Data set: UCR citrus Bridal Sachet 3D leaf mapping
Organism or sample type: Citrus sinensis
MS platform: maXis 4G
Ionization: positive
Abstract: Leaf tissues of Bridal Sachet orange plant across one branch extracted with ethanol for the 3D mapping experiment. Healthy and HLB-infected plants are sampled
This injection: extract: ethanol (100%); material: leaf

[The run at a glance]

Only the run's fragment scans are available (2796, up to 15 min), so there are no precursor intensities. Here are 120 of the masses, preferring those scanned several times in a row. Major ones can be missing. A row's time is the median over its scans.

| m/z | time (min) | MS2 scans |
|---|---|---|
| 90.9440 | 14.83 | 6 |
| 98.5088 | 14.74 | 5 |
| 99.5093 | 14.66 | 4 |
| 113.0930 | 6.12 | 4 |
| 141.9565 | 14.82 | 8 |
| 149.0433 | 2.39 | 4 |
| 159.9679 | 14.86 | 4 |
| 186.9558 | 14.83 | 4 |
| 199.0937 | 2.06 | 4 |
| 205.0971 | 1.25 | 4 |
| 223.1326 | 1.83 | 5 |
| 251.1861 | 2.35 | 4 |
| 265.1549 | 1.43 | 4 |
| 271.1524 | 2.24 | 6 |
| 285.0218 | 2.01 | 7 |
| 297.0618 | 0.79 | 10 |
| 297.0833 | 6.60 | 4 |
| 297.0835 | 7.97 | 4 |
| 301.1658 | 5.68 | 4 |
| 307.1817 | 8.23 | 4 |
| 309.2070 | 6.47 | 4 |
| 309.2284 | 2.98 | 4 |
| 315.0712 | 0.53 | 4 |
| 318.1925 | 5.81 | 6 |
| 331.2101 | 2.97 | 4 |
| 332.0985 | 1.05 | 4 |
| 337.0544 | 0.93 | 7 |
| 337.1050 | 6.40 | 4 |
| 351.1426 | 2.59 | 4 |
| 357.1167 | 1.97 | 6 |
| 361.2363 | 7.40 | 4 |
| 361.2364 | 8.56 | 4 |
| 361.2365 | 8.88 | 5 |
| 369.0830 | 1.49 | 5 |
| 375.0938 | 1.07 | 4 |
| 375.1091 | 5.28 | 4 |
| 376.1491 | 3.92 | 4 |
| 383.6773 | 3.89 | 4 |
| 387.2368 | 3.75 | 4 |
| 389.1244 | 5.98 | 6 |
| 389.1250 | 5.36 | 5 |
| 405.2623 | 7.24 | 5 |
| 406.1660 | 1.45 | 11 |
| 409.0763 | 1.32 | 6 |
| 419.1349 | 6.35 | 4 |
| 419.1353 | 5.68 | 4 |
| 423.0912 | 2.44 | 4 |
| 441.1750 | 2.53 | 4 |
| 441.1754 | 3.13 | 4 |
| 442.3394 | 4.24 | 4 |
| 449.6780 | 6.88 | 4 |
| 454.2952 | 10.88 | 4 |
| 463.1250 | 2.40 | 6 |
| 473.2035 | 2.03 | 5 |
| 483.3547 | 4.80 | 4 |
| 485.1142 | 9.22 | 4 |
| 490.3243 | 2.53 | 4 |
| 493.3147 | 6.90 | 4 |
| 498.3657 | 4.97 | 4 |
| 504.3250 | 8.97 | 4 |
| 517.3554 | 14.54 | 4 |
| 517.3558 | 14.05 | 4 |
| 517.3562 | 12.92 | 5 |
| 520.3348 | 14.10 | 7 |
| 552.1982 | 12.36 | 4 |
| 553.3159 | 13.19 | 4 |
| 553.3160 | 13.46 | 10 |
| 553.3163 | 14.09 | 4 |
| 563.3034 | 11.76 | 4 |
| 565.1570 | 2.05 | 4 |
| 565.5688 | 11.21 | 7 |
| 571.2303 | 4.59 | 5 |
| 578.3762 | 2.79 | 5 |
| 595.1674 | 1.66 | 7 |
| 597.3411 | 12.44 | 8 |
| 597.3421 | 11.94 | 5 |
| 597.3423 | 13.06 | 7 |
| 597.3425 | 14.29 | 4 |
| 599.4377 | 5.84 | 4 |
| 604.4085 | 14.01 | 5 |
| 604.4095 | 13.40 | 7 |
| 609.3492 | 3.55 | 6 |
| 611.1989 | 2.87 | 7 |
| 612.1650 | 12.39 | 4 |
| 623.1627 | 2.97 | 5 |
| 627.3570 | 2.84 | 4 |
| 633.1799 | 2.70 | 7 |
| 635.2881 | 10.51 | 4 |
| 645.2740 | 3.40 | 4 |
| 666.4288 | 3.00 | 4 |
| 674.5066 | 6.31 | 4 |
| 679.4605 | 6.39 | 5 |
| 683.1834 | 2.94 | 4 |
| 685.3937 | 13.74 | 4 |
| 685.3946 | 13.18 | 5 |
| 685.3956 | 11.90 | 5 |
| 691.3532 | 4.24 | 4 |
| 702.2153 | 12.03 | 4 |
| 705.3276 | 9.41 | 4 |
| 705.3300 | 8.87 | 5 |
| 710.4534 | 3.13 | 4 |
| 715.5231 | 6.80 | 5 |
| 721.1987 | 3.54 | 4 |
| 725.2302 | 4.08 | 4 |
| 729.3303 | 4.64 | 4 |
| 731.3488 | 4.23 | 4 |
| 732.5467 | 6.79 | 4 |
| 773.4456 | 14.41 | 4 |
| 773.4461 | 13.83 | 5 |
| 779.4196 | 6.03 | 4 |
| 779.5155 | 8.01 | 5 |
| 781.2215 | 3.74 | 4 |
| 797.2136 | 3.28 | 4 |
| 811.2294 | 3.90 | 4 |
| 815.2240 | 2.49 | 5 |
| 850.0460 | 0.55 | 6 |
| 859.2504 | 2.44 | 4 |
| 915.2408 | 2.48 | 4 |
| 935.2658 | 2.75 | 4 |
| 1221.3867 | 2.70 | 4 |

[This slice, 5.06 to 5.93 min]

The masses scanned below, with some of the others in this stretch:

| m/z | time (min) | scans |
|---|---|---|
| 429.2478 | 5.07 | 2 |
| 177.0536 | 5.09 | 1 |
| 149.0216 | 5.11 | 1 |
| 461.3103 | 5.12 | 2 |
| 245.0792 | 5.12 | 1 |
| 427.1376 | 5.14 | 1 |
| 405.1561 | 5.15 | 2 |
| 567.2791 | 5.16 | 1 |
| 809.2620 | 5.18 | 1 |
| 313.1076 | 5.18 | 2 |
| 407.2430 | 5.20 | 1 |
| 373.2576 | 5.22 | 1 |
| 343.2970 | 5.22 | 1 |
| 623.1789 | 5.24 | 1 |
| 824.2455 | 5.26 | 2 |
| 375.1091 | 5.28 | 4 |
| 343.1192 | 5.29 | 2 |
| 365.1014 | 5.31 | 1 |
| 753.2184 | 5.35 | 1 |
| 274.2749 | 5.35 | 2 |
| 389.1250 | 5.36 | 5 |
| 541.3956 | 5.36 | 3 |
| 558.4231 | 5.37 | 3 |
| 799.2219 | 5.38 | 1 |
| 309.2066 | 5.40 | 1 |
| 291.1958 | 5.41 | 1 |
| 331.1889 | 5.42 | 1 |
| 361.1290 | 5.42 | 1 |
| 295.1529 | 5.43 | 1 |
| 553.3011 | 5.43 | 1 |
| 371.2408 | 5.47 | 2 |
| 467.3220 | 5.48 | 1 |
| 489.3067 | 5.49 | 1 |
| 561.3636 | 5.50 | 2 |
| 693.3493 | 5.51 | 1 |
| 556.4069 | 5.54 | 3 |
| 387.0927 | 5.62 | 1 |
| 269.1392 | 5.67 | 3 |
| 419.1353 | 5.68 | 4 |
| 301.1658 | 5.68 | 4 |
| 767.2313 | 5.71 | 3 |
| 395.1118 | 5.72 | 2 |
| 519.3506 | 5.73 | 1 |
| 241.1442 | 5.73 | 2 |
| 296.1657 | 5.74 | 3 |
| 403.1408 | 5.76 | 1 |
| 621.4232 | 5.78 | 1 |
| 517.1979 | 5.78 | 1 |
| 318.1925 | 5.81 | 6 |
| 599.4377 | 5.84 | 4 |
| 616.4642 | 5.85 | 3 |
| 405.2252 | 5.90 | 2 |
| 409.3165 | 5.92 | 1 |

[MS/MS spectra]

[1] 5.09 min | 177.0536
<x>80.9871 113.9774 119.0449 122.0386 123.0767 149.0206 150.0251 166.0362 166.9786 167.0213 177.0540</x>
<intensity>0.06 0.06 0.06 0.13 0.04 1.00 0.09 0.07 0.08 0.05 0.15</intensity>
Composition C10H9O3+; not identified further. A better scan would help confirm this. Some main peaks are unassigned, so the spectrum may be mixed.

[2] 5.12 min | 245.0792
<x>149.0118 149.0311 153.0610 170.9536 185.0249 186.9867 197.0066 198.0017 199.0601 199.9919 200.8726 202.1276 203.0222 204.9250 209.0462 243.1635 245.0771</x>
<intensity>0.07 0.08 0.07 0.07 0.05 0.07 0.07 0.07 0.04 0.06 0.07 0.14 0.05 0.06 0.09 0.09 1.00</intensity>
Composition C12H14NaO4+; not identified further. This ion alone may not settle the call.

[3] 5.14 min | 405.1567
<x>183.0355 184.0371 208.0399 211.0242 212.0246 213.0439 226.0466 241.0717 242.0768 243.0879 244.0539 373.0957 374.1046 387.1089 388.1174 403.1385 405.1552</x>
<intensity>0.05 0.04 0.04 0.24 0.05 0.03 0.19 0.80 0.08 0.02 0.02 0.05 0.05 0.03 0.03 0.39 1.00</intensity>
Ion C21H25O8+, likely [M+H]+ of C21H24O8; structure open. Estimated probability 0.94.
Structure candidates for C21H24O8 [M+H]+, most likely first:
Citromitin, COc1ccc(C2CC(=O)c3c(OC)c(OC)c(OC)c(OC)c3O2)cc1OC: 41%
COc1c(C)cc(C2CC(=O)c3c(OC)c(OC)c(OC)c(OC)c3O2)cc1O: 5%
COc1ccc(C=CC(=O)c2c(O)c(OC)c(OC)c(OC)c2OC)cc1OC: 5%
something else: 49%
Peak formulas, by exact mass:
211.0242 = C9H7O6+
241.0717 = C11H13O6+
405.1552 = C21H25O8+ precursor

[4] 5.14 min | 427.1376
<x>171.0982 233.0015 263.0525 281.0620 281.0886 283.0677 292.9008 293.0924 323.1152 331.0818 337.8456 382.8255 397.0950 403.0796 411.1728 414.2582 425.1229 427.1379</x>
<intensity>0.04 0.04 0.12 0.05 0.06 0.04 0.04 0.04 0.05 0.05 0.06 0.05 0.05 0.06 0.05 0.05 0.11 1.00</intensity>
Elutes with scan 3, and the two masses fit one molecule, C21H24O8, as [M+H]+ there and [M+Na]+ here. So this ion is probably C21H24NaO8+.

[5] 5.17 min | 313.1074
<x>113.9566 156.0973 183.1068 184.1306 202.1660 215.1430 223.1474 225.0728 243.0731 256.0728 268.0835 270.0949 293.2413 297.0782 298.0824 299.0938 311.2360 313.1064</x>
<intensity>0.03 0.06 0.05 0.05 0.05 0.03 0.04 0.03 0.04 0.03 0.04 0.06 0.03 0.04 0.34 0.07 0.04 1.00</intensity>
Best ion formula, uncertain: C18H17O5+.

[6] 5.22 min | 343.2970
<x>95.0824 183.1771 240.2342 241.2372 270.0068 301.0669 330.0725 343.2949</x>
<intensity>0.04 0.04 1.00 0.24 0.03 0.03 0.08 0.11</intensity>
Composition C19H39N2O3+; not identified further. A better scan would help confirm this.

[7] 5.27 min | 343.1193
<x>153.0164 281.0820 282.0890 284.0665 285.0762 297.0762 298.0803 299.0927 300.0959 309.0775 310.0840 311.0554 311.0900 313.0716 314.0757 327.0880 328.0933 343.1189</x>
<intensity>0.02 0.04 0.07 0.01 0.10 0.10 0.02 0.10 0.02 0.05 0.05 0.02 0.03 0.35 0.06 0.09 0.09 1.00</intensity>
Neutral formula C19H18O6 ([M+H]+); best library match Scutellarein tetramethyl ether, SMILES COc1ccc(-c2cc(=O)c3c(OC)c(OC)c(OC)cc3o2)cc1.
Peak formulas, by exact mass:
153.0164 = C7H5O4+
281.0820 = C17H13O4+ (C2H6O2 lost)
285.0762 = C16H13O5+ (C3H6O lost)
297.0762 = C17H13O5+ (C2H6O lost)
299.0927 = C17H15O5+ (C2H4O lost)
309.0775 = C18H13O5+
311.0900 = C18H15O5+ (CH4O lost)
313.0716 = C17H13O6+ (C2H6 lost)
327.0880 = C18H15O6+ (CH4 lost)
343.1189 = C19H19O6+ precursor

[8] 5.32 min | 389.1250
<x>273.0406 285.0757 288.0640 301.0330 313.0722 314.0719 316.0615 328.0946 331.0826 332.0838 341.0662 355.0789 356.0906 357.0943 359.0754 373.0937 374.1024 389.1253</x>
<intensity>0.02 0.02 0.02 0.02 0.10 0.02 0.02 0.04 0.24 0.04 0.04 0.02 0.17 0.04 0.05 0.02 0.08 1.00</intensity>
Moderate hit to Artemetin, COc1ccc(-c2oc3cc(OC)c(OC)c(O)c3c(=O)c2OC)cc1OC; C20H20O8 as [M+H]+. The formula is firmer than the structure.
Peak formulas, by exact mass:
273.0406 = C14H9O6+
285.0757 = C16H13O5+
301.0330 = C15H9O7+ (C5H12O lost)
313.0722 = C17H13O6+ (C3H8O2 lost)
331.0826 = C17H15O7+ (C3H6O lost)
341.0662 = C18H13O7+
355.0789 = C19H15O7+
359.0754 = C18H15O8+ (C2H6 lost)
373.0937 = C19H17O8+ (CH4 lost)
389.1253 = C20H21O8+ precursor

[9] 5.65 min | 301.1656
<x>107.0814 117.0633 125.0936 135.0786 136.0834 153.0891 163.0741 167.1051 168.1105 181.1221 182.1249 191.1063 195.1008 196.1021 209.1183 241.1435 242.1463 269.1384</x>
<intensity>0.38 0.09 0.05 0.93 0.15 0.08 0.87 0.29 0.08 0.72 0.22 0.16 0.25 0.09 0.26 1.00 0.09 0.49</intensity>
Ion C15H25O6+, likely [M+H]+ of C15H24O6; structure open. Estimated probability 0.96.
Peak formulas, by exact mass:
135.0786 = C9H11O+
153.0891 = C9H13O2+
163.0741 = C10H11O2+
167.1051 = C10H15O2+
181.1221 = C11H17O2+
191.1063 = C12H15O2+
195.1008 = C11H15O3+
209.1183 = C12H17O3+ (C3H8O3 lost)
241.1435 = C13H21O4+ (C2H4O2 lost)
269.1384 = C14H21O5+ (CH4O lost)

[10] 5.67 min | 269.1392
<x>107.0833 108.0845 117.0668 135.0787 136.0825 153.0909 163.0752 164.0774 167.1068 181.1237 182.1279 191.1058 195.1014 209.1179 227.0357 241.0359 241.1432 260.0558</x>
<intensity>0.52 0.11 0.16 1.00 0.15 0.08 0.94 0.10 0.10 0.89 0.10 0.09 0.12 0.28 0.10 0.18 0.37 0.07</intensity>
Composition C14H21O5+; not identified further. Estimated probability 1.00.
Peak formulas, by exact mass:
135.0787 = C9H11O+
153.0909 = C9H13O2+
163.0752 = C10H11O2+
167.1068 = C10H15O2+
191.1058 = C12H15O2+ (C2H6O3 lost)
195.1014 = C11H15O3+ (C3H6O2 lost)
209.1179 = C12H17O3+ (C2H4O2 lost)
241.1432 = C13H21O4+ (CO lost)

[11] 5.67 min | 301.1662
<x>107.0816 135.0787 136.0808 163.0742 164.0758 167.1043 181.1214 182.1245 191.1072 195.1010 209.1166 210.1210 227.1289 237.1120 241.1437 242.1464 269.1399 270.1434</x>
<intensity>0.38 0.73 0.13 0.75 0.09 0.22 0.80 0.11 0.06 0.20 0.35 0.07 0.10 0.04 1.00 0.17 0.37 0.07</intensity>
Ion C15H25O6+, likely [M+H]+ of C15H24O6; structure open. Estimated probability 0.97.
Peak formulas, by exact mass:
135.0787 = C9H11O+
163.0742 = C10H11O2+
181.1214 = C11H17O2+
191.1072 = C12H15O2+
195.1010 = C11H15O3+
209.1166 = C12H17O3+ (C3H8O3 lost)
227.1289 = C12H19O4+ (C3H6O2 lost)
241.1437 = C13H21O4+ (C2H4O2 lost)
269.1399 = C14H21O5+ (CH4O lost)

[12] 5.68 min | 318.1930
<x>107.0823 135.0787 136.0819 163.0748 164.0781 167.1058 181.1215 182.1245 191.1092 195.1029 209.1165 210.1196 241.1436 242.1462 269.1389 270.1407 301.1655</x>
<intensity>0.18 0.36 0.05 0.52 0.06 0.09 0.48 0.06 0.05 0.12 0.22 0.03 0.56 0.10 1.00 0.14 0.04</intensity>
Ion C15H28NO6+, likely [M+NH4]+ of C15H24O6; structure open. Estimated probability 0.96.
Peak formulas, by exact mass:
135.0787 = C9H11O+
163.0748 = C10H11O2+
167.1058 = C10H15O2+
181.1215 = C11H17O2+
209.1165 = C12H17O3+
241.1436 = C13H21O4+ (C2H7NO2 lost)
269.1389 = C14H21O5+

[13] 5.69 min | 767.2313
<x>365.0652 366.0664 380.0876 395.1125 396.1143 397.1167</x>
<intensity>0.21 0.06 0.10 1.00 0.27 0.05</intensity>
Composition C40H40NaO14+; not identified further. Estimated probability 1.00.

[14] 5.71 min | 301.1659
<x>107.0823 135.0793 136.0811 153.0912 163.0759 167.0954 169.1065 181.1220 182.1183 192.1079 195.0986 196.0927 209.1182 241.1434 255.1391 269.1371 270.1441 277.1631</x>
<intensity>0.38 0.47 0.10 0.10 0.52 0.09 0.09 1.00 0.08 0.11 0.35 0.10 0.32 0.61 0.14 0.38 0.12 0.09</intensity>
Ion C15H25O6+, likely [M+H]+ of C15H24O6; structure open. Estimated probability 0.92.
Peak formulas, by exact mass:
135.0793 = C9H11O+
153.0912 = C9H13O2+
163.0759 = C10H11O2+
181.1220 = C11H17O2+
209.1182 = C12H17O3+ (C3H8O3 lost)
241.1434 = C13H21O4+ (C2H4O2 lost)
269.1371 = C14H21O5+ (CH4O lost)

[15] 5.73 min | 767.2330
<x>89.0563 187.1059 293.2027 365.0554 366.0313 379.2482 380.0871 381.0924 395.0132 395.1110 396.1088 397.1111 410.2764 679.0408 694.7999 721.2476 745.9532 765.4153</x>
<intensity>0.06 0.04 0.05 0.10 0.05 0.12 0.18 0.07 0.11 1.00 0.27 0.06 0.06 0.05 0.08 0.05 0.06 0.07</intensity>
Best ion formula, uncertain: C40H40NaO14+. Estimated probability 0.83.

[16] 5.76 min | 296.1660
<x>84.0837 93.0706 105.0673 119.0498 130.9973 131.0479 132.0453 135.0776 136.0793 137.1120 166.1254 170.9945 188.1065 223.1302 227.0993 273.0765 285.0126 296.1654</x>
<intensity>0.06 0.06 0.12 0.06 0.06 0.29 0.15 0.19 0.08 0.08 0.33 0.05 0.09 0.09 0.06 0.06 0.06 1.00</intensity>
Composition C19H22NO2+; not identified further. A better scan would help confirm this.

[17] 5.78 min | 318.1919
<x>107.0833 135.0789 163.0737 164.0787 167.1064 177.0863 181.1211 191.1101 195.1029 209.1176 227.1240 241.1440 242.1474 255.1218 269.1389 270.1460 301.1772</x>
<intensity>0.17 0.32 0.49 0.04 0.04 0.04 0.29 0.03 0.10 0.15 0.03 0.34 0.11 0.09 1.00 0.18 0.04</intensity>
Ion C15H28NO6+, likely [M+NH4]+ of C15H24O6; structure open. Estimated probability 0.96.
Peak formulas, by exact mass:
135.0789 = C9H11O+
163.0737 = C10H11O2+
181.1211 = C11H17O2+
209.1176 = C12H17O3+
241.1440 = C13H21O4+ (C2H7NO2 lost)
255.1218 = C13H19O5+
269.1389 = C14H21O5+

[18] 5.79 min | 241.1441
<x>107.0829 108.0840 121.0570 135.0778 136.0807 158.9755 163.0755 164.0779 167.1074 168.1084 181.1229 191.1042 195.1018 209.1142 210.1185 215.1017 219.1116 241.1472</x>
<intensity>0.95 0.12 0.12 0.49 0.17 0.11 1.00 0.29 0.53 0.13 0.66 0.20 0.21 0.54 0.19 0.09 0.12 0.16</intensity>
Best ion formula, uncertain: C13H21O4+. A better scan would help confirm this. Some main peaks are unassigned, so the spectrum may be mixed.

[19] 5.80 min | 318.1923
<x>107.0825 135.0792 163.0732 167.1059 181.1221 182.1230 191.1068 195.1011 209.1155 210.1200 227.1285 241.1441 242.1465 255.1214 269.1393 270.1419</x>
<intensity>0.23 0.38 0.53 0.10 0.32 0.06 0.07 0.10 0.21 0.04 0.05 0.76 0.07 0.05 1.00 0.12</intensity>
Ion C15H28NO6+, likely [M+NH4]+ of C15H24O6; structure open. Estimated probability 0.96.
Peak formulas, by exact mass:
135.0792 = C9H11O+
163.0732 = C10H11O2+
167.1059 = C10H15O2+
181.1221 = C11H17O2+
191.1068 = C12H15O2+
209.1155 = C12H17O3+
227.1285 = C12H19O4+ (C3H9NO2 lost)
241.1441 = C13H21O4+ (C2H7NO2 lost)
255.1214 = C13H19O5+
269.1393 = C14H21O5+

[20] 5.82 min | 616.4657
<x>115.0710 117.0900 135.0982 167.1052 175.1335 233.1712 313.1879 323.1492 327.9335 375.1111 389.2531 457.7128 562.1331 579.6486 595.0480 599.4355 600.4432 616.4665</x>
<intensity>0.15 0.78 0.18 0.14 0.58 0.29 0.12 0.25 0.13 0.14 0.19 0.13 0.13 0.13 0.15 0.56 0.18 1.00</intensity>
Best ion formula, uncertain: C30H66NO11+. A better scan would help confirm this.

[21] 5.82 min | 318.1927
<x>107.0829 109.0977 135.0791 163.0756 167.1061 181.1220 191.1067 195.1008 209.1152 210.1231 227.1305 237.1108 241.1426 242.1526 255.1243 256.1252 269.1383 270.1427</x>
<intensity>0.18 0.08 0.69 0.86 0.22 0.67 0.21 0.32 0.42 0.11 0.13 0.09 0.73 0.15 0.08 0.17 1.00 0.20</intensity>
Ion C15H28NO6+, likely [M+NH4]+ of C15H24O6; structure open. Estimated probability 0.94.
Peak formulas, by exact mass:
135.0791 = C9H11O+
163.0756 = C10H11O2+
167.1061 = C10H15O2+
181.1220 = C11H17O2+
191.1067 = C12H15O2+
209.1152 = C12H17O3+
237.1108 = C13H17O4+
241.1426 = C13H21O4+ (C2H7NO2 lost)
255.1243 = C13H19O5+
269.1383 = C14H21O5+

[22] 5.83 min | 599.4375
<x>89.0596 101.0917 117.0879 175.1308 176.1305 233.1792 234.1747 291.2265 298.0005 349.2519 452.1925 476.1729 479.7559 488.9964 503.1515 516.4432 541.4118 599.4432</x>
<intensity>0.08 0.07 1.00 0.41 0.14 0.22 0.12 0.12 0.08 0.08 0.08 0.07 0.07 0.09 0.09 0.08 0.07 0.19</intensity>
Composition C30H63O11+; not identified further. A better scan would help confirm this. Some main peaks are unassigned, so the spectrum may be mixed.

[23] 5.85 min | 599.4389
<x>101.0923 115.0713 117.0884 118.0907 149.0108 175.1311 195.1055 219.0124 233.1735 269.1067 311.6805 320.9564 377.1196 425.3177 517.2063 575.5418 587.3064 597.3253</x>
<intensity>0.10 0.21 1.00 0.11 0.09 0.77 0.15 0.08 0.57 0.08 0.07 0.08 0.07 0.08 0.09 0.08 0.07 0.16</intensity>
Best ion formula, uncertain: C30H63O11+. Some main peaks are unassigned, so the spectrum may be mixed.

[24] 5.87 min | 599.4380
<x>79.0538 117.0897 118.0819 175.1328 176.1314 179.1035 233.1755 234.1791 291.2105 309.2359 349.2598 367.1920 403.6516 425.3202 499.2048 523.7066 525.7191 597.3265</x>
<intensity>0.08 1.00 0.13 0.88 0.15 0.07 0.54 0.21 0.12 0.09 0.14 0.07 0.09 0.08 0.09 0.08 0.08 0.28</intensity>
[M+H]+ of C30H62O11; best candidate, uncertain: PPG (10), CC(O)COC(C)COC(C)COC(C)COC(C)COC(C)COC(C)COC(C)COC(C)COC(C)CO. Estimated probability 0.52.
Structure candidates for C30H62O11 [M+H]+, most likely first:
PPG (10), CC(O)COC(C)COC(C)COC(C)COC(C)COC(C)COC(C)COC(C)COC(C)COC(C)CO: 52%
CC(O)COC(C)COC(C)COC(C)COC(C)COCC(C)OCC(C)OCC(C)OCC(C)OCC(C)O: 17%
something else: 31%
Peak formulas, by exact mass:
79.0538 = C6H7+
117.0897 = C6H13O2+
175.1328 = C9H19O3+
233.1755 = C12H25O4+
291.2105 = C22H27+
349.2598 = C18H37O6+

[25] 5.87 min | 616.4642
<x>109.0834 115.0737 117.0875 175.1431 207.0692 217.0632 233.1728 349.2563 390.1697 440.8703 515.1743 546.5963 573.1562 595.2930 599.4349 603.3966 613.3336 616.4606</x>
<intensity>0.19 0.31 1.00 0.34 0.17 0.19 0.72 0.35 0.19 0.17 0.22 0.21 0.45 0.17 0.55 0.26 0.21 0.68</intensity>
Elutes with scan 24, and the two masses fit one molecule, C30H62O11, as [M+H]+ there and [M+NH4]+ here. That would make the ion C30H66NO11+.

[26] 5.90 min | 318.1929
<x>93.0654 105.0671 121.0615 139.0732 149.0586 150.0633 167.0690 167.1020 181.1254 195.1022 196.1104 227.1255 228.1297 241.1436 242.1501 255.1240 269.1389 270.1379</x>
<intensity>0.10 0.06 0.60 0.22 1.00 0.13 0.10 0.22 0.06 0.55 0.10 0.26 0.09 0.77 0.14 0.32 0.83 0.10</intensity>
Ion C15H28NO6+, likely [M+NH4]+ of C15H24O6; structure open. Estimated probability 0.97.
Peak formulas, by exact mass:
149.0586 = C9H9O2+
167.0690 = C9H11O3+
227.1255 = C12H19O4+ (C3H9NO2 lost)
241.1436 = C13H21O4+ (C2H7NO2 lost)
255.1240 = C13H19O5+
269.1389 = C14H21O5+

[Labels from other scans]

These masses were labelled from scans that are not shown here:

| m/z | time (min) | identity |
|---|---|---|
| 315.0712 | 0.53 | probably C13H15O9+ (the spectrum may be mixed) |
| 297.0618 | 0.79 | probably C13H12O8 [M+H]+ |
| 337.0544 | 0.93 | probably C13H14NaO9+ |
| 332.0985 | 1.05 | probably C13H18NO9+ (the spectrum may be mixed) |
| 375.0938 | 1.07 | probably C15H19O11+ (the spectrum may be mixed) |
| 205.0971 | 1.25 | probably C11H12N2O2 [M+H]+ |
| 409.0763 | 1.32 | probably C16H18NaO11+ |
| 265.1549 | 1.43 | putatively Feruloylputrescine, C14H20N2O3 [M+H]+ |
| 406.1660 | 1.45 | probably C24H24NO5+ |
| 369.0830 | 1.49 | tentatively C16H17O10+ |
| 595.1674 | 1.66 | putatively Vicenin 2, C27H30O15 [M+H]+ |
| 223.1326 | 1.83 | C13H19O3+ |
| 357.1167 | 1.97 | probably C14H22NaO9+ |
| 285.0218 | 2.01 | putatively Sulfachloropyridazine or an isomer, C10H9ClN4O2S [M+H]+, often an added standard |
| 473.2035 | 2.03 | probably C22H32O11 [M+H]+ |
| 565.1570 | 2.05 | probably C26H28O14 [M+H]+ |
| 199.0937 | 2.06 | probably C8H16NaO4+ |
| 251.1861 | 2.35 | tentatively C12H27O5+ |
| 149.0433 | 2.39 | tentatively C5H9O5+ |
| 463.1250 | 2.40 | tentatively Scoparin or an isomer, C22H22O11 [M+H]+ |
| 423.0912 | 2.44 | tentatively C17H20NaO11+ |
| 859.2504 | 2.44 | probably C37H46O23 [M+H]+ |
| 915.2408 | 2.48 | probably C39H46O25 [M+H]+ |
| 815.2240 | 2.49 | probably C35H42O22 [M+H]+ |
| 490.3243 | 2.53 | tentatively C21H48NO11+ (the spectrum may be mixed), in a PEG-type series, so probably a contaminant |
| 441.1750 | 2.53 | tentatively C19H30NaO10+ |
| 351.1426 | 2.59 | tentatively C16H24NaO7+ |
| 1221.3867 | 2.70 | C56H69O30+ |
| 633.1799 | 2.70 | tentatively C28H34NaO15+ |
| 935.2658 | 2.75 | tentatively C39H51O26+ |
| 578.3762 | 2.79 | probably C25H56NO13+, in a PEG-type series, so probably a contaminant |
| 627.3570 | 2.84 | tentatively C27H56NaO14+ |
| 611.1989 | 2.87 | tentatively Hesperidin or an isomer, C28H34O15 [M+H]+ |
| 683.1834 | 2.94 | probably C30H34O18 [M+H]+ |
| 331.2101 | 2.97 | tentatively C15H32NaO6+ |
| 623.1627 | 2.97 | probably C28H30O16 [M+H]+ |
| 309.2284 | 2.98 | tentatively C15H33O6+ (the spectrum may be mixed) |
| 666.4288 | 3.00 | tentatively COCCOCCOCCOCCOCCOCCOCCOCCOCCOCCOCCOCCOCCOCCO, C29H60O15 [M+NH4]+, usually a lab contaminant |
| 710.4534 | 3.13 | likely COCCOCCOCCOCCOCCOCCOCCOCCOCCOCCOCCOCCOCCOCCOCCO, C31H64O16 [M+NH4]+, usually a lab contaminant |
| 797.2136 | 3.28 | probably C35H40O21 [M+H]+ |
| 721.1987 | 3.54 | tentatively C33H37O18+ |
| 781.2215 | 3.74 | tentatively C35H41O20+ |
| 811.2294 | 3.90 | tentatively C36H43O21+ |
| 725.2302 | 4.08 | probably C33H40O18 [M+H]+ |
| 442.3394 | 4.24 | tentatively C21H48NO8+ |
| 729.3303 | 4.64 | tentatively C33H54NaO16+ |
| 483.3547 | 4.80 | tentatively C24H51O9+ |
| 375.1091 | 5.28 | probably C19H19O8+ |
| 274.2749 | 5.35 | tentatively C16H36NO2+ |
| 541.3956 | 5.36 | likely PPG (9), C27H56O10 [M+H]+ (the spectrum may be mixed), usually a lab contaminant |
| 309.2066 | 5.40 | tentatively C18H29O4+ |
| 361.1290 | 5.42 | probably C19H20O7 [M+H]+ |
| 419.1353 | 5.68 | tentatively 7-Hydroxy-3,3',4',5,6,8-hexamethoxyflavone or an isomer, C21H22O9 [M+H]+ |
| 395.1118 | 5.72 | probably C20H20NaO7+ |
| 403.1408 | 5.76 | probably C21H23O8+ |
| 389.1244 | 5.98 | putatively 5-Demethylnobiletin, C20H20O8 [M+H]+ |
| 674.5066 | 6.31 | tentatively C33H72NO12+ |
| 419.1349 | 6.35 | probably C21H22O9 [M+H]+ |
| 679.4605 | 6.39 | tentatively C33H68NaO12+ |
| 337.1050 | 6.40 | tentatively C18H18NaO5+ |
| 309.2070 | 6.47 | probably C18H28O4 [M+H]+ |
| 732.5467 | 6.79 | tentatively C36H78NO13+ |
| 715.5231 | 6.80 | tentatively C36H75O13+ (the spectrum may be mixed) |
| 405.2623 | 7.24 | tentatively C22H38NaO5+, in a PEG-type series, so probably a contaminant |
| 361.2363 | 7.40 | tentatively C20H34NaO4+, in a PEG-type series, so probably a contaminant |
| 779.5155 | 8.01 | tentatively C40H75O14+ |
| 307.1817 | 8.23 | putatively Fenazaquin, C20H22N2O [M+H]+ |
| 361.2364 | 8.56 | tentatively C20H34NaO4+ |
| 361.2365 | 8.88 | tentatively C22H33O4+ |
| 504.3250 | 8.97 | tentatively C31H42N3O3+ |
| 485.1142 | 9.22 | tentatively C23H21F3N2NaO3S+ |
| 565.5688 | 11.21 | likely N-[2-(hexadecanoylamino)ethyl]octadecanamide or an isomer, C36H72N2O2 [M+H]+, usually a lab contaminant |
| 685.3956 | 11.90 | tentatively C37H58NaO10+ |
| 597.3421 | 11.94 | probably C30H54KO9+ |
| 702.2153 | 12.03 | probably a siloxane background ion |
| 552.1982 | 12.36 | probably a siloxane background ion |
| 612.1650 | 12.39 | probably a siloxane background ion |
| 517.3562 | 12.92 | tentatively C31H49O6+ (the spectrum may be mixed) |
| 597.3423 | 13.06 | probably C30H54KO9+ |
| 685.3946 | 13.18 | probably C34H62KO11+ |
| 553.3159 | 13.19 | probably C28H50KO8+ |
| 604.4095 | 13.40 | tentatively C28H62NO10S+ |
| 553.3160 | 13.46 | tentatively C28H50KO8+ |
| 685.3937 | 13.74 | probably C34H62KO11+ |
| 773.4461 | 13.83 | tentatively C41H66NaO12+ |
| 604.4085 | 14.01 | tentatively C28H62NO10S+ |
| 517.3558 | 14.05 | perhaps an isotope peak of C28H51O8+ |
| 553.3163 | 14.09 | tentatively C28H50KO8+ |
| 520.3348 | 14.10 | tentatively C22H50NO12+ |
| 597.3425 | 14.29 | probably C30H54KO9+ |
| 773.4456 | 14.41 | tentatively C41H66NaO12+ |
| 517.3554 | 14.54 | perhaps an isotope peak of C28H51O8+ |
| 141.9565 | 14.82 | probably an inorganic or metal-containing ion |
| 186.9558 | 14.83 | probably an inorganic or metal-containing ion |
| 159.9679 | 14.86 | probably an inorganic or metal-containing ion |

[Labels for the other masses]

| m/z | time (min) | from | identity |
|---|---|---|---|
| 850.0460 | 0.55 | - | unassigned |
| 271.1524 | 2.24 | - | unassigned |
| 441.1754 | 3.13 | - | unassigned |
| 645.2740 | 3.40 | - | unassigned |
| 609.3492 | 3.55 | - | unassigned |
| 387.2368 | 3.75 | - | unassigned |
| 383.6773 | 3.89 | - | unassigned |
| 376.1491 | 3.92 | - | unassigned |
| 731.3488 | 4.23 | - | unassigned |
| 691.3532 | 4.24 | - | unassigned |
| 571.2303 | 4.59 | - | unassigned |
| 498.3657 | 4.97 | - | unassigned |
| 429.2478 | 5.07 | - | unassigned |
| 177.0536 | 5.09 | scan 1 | probably C10H9O3+ (the spectrum may be mixed) |
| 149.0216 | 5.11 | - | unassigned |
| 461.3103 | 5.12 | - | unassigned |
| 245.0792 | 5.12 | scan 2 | probably C12H14NaO4+ |
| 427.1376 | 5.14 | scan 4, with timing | probably [M+Na]+ of the molecule that gives 405.1561 (C21H24O8) |
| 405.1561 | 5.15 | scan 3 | probably C21H24O8 [M+H]+ |
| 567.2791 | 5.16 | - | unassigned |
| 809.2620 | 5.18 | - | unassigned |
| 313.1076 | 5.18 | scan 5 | tentatively C18H17O5+ |
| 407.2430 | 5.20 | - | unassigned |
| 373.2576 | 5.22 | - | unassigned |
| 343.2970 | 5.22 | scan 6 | probably C19H39N2O3+ |
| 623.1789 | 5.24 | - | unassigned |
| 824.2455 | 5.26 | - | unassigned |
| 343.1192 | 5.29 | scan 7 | putatively Scutellarein tetramethyl ether, C19H18O6 [M+H]+ |
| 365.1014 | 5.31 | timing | probably [M+Na]+ of the molecule that gives 343.1192 (putatively Scutellarein tetramethyl ether) |
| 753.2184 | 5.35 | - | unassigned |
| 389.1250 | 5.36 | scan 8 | tentatively Artemetin or an isomer, C20H20O8 [M+H]+ |
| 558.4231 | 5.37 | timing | probably [M+NH4]+ of the molecule that gives 541.3956 (likely PPG (9)), usually a lab contaminant |
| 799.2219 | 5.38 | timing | probably [2M+Na]+ of the molecule that gives 389.1250 (tentatively Artemetin or an isomer) |
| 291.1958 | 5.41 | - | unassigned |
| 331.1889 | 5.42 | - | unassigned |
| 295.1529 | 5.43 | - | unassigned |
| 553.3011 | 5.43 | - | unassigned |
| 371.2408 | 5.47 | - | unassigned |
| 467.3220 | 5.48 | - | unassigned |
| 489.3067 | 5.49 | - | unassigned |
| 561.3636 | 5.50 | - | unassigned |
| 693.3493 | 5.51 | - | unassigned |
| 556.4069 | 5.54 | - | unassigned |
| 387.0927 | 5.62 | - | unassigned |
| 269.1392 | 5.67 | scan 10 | C14H21O5+ |
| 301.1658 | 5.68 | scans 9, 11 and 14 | probably C15H24O6 [M+H]+ |
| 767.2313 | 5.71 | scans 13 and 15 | C40H40NaO14+ |
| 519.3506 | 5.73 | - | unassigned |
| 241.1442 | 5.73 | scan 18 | tentatively C13H21O4+ (the spectrum may be mixed) |
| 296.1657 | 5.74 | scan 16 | probably C19H22NO2+ |
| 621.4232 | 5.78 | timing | probably [M+Na]+ of the molecule that gives 599.4377 (tentatively PPG (10)), usually a lab contaminant |
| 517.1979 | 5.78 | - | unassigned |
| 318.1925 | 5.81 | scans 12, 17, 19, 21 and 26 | probably C15H24O6 [M+NH4]+ |
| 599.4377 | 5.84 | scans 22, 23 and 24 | tentatively PPG (10), C30H62O11 [M+H]+, usually a lab contaminant |
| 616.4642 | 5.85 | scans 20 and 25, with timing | probably [M+NH4]+ of the molecule that gives 599.4377 (tentatively PPG (10)), usually a lab contaminant |
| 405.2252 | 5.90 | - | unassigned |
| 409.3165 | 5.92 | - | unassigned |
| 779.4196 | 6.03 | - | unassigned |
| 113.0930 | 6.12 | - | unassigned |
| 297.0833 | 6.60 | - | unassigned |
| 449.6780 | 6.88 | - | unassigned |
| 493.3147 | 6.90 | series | likely an ethoxylated polymer, one of a series with steps of C2H4O |
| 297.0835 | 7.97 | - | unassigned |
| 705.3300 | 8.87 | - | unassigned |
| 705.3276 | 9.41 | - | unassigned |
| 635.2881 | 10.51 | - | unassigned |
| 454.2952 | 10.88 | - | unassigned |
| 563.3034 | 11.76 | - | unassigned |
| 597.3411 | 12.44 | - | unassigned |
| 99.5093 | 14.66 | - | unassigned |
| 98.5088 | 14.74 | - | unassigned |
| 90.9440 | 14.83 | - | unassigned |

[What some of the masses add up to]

- At 5.15 min, 2 masses probably come from one molecule, C21H24O8: 405.1561 [M+H]+ and 427.1376 [M+Na]+.
- At 5.29 min, 2 masses probably come from one molecule, putatively Scutellarein tetramethyl ether (C19H18O6): 343.1192 [M+H]+ and 365.1014 [M+Na]+.
- At 5.36 min, 2 masses probably come from one molecule, tentatively Artemetin or an isomer (C20H20O8): 389.1250 [M+H]+ and 799.2219 [2M+Na]+.
- At 5.36 min, 2 masses probably come from one molecule, likely PPG (9) (C27H56O10), usually a lab contaminant: 541.3956 [M+H]+ and 558.4231 [M+NH4]+.
- At 5.84 min, 3 masses probably come from one molecule, tentatively PPG (10) (C30H62O11), usually a lab contaminant: 599.4377 [M+H]+, 621.4232 [M+Na]+ and 616.4642 [M+NH4]+.